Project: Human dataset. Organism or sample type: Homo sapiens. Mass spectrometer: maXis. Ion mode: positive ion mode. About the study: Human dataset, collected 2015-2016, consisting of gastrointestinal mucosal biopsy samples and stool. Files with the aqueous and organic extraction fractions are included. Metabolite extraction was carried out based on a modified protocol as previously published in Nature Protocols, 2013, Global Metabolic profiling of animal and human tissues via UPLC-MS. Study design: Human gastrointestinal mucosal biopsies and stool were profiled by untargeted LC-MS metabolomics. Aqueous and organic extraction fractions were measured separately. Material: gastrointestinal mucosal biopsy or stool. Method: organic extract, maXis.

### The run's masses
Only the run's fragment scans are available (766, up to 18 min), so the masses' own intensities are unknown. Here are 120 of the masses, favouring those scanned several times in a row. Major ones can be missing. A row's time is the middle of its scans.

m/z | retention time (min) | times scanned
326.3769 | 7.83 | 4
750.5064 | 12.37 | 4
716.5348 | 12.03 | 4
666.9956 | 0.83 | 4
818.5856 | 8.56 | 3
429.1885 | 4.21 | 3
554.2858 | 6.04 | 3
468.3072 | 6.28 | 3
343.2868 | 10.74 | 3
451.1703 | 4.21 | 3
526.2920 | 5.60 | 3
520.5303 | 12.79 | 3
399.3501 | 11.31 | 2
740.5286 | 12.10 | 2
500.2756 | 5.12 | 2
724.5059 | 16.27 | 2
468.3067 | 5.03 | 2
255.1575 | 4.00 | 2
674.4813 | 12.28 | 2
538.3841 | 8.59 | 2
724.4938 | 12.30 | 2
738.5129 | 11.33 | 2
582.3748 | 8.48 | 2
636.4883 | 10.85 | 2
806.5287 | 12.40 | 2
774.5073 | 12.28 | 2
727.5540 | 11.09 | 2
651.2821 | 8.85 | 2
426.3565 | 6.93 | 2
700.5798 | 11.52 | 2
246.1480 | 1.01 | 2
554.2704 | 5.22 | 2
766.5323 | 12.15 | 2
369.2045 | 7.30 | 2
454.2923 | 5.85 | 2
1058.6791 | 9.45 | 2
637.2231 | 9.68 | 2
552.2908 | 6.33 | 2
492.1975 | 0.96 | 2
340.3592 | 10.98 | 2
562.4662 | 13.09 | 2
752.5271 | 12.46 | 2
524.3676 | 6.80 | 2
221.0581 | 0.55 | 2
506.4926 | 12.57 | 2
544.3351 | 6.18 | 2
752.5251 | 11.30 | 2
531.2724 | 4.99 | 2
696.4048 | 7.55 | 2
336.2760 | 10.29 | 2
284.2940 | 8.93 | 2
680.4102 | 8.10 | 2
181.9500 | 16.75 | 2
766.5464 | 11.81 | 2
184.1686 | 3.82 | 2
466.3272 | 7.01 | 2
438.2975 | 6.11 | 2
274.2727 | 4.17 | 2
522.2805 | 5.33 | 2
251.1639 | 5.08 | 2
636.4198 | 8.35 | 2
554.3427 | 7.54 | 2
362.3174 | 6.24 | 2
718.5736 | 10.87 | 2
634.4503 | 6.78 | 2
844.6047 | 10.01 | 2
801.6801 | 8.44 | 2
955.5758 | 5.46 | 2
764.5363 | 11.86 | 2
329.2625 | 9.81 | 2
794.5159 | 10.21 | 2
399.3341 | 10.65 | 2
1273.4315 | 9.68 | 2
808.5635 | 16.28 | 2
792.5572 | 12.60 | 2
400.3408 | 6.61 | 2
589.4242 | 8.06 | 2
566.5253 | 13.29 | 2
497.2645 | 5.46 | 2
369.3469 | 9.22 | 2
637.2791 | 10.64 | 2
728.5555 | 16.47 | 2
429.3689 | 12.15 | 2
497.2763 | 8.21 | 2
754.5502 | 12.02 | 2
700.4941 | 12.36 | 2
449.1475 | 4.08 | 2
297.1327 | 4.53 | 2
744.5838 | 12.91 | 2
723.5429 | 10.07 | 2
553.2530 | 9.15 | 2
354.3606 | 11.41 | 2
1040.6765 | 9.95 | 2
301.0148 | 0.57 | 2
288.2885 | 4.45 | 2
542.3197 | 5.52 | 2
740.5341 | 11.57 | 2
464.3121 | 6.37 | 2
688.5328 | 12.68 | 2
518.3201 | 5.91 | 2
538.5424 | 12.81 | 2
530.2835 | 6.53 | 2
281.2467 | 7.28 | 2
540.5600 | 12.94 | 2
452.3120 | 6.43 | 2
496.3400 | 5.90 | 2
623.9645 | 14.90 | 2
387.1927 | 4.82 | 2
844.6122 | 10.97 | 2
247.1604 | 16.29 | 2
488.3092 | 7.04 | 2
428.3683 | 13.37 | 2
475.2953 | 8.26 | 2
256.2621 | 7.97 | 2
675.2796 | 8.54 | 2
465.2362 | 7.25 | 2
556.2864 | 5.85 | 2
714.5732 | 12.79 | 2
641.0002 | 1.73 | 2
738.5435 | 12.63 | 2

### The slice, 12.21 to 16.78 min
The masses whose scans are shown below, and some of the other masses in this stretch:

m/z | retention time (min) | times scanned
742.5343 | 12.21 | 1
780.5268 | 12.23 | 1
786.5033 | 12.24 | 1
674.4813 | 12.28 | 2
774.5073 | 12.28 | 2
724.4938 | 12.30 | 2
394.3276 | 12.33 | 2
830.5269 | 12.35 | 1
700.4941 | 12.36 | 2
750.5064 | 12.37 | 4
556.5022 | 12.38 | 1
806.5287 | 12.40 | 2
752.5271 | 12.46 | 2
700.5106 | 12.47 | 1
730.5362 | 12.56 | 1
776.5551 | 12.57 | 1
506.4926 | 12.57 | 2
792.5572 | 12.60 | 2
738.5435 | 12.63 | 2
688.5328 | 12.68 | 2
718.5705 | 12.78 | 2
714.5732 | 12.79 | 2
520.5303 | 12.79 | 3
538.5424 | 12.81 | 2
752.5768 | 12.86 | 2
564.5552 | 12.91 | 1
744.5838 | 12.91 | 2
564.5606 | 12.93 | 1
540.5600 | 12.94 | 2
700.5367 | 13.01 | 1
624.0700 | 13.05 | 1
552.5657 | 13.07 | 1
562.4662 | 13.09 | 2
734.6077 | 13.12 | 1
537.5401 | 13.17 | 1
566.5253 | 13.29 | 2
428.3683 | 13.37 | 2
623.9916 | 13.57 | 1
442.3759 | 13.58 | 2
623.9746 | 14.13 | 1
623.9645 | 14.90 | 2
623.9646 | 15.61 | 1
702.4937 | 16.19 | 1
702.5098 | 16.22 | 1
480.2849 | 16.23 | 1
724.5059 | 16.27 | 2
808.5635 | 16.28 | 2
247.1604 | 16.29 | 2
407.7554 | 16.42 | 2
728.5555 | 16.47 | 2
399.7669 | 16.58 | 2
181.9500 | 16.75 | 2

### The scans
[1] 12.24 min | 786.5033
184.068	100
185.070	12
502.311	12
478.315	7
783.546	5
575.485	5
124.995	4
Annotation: Tentative composition C43H74NNaO8P+. Another ion of the same compound would help confirm this. Some main peaks are unassigned, so the spectrum may be mixed.

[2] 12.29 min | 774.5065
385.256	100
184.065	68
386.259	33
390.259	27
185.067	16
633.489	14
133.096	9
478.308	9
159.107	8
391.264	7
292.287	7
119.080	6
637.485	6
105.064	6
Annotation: Mass differences fit C2H8NO4P to 633.489. Low-mass fragments fit 133.096 C5H13N2O2+, 119.080 C4H11N2O2+.

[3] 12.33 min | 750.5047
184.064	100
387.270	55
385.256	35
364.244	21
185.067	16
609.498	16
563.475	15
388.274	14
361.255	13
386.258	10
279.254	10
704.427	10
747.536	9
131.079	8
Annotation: Tentative composition C42H73NO8P+.
Peak formulas, by exact mass:
609.498 = C37H70O4P+

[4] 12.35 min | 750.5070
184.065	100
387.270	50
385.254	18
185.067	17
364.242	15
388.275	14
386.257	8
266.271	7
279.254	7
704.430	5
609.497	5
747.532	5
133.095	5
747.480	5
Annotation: Tentative composition C42H73NO8P+.
Peak formulas, by exact mass:
609.497 = C37H70O4P+

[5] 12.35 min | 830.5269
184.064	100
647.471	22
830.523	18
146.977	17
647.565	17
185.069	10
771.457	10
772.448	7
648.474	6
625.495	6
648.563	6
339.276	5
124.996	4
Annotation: Tentative composition C45H78NNaO9P+.
Peak formulas, by exact mass:
771.457 = C42H69NaO9P+
772.448 = C41H68NNaO9P+
830.523 = C45H78NNaO9P+ (precursor)

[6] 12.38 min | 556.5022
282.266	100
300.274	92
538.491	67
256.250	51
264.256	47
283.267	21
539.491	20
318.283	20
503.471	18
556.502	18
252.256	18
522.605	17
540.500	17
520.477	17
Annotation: Mass differences fit H2O to 538.491. Tentative formulas, best first: C32H66N3O4+, score 0.10.

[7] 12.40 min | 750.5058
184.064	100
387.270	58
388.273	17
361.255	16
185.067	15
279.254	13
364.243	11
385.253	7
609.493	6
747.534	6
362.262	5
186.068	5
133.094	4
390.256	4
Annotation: Tentative composition C42H73NO8P+.

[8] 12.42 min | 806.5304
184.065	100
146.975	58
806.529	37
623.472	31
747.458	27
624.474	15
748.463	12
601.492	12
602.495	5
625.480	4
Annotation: Tentative composition C43H78NNaO9P+.
Peak formulas, by exact mass:
747.458 = C40H69NaO9P+
806.529 = C43H78NNaO9P+ (precursor)

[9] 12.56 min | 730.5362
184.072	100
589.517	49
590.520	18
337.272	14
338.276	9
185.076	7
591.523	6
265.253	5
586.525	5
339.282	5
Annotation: Ion formula C40H77NO8P+; adduct and structure open.
Peak formulas, by exact mass:
265.253 = C18H33O+
337.272 = C21H37O3+
589.517 = C38H69O4+

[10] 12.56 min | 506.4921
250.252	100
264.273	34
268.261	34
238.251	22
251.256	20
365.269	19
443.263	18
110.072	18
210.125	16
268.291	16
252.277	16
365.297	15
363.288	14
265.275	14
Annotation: Likely the lipid Cer 33:1;O2 (C33H65NO3, [M+H-H2O]+). Some main peaks are unassigned, so the spectrum may be mixed.

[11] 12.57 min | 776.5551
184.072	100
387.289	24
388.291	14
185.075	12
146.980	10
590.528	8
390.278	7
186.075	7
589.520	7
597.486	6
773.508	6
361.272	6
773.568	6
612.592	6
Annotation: Ion formula C45H79NO7P+; adduct and structure open.
Peak formulas, by exact mass:
361.272 = C23H37O3+
387.289 = C25H39O3+

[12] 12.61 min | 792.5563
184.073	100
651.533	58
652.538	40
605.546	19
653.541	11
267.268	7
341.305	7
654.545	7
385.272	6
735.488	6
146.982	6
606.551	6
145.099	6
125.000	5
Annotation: Ion formula C45H79NO8P+; adduct and structure open.
Peak formulas, by exact mass:
125.000 = C2H6O4P+
267.268 = C18H35O+
341.305 = C21H41O3+
605.546 = C39H73O4+
651.533 = C43H71O4+
652.538 = C39H75NO4P+
735.488 = C42H72O8P+

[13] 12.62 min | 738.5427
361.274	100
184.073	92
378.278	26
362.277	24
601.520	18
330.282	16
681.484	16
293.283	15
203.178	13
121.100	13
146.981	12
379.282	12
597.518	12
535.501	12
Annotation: Ion formula C42H77NO7P+; adduct and structure open.
Peak formulas, by exact mass:
121.100 = C9H13+
203.178 = C15H23+
293.283 = C20H37O+
361.274 = C23H37O3+
601.520 = C39H69O4+
681.484 = C39H70O7P+

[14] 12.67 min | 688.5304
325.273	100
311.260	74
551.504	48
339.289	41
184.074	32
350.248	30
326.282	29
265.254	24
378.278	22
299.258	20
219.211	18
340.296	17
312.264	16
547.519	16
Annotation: Tentative composition C38H75NO7P+.
Peak formulas, by exact mass:
219.211 = C16H27+
265.254 = C18H33O+
299.258 = C18H35O3+
325.273 = C20H37O3+
326.282 = C23H36N+
339.289 = C21H39O3+
350.248 = C24H32NO+
547.519 = C33H72O3P+
551.504 = C35H67O4+

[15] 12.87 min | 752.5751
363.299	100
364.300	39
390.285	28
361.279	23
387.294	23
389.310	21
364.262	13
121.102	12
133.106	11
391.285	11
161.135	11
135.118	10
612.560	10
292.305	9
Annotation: Low-mass fragments fit 135.118 C10H15+, 121.102 C9H13+.

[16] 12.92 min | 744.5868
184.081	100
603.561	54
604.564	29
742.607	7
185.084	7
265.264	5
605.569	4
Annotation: Tentative composition C42H83NO7P+. A better scan would help confirm this.

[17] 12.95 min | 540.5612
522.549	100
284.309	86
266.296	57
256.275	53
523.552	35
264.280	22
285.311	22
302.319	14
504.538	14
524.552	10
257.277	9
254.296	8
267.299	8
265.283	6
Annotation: Mass differences fit H2O to 522.549, 2 H2O to 504.538.

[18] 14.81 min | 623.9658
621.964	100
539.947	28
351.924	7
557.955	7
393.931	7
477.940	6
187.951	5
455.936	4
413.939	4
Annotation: Reads as inorganic or metal-containing ion.

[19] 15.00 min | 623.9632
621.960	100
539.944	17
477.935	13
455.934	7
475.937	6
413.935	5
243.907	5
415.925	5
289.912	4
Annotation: Reads as inorganic or metal-containing ion.

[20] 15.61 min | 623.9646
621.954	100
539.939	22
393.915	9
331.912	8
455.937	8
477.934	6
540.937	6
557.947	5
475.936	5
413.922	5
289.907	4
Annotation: Reads as inorganic or metal-containing ion.

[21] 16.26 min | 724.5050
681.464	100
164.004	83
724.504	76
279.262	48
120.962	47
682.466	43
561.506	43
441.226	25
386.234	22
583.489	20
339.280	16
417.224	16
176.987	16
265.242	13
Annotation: Mass differences fit C2H8NO4P to 583.489.

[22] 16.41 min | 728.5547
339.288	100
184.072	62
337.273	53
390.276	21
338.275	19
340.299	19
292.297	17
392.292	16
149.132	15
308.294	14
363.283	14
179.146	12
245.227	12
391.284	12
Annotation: Tentative composition C41H79NO7P+.
Peak formulas, by exact mass:
149.132 = C11H17+
245.227 = C18H29+
292.297 = C20H38N+
308.294 = C20H38NO+
337.273 = C21H37O3+
339.288 = C21H39O3+
340.299 = C24H38N+
391.284 = C24H39O4+

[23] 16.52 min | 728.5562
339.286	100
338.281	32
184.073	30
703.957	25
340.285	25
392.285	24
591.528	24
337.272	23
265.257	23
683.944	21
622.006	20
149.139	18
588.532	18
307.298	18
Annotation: Tentative composition C41H79NO7P+.
Peak formulas, by exact mass:
307.298 = C21H39O+
337.272 = C21H37O3+
339.286 = C21H39O3+
340.285 = C20H38NO3+
588.532 = C38H70NO3+

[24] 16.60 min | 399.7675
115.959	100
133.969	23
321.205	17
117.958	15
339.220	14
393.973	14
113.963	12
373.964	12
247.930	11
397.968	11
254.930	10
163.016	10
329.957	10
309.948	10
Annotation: Reads as inorganic or metal-containing ion. A better scan would help confirm this.

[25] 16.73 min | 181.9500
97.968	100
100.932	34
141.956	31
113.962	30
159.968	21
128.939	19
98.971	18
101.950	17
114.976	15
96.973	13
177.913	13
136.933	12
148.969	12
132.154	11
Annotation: Reads as inorganic or metal-containing ion. A better scan would help confirm this.

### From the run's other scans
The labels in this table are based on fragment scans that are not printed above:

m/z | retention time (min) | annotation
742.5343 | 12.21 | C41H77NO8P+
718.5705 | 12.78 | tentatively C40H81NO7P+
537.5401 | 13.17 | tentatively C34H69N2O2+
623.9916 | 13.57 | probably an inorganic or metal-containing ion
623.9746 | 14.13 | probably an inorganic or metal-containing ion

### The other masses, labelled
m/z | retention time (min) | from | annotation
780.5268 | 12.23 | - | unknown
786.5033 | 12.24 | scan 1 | tentatively C43H74NNaO8P+ (the spectrum may be mixed)
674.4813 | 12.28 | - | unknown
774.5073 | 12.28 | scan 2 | unknown
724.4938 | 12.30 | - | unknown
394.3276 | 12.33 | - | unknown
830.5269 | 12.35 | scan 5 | tentatively C45H78NNaO9P+
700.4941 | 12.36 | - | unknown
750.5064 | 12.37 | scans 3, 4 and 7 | tentatively C42H73NO8P+
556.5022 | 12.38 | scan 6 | unknown
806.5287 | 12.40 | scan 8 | tentatively C43H78NNaO9P+
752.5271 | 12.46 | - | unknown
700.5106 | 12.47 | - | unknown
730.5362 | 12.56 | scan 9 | C40H77NO8P+
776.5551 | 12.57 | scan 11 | C45H79NO7P+
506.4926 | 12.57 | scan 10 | likely Cer 33:1;O2, C33H65NO3 [M+H-H2O]+ (the spectrum may be mixed)
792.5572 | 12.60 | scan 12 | C45H79NO8P+
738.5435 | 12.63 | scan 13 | C42H77NO7P+
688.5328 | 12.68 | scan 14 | tentatively C38H75NO7P+
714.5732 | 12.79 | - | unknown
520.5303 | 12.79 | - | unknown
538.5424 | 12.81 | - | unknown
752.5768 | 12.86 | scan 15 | unknown
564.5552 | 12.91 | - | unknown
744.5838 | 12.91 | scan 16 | tentatively C42H83NO7P+
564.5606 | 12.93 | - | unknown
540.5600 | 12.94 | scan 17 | unknown
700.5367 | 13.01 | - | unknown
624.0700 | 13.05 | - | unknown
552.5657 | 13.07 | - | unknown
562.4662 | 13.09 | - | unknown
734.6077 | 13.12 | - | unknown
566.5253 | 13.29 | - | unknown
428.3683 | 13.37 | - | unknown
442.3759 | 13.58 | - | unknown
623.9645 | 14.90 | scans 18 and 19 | probably an inorganic or metal-containing ion
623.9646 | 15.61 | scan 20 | probably an inorganic or metal-containing ion
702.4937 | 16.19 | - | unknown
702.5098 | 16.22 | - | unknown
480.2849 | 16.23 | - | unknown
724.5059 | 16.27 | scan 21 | unknown
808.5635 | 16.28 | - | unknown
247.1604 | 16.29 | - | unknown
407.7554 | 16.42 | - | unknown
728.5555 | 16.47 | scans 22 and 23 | tentatively C41H79NO7P+
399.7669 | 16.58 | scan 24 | probably an inorganic or metal-containing ion
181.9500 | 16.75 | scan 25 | probably an inorganic or metal-containing ion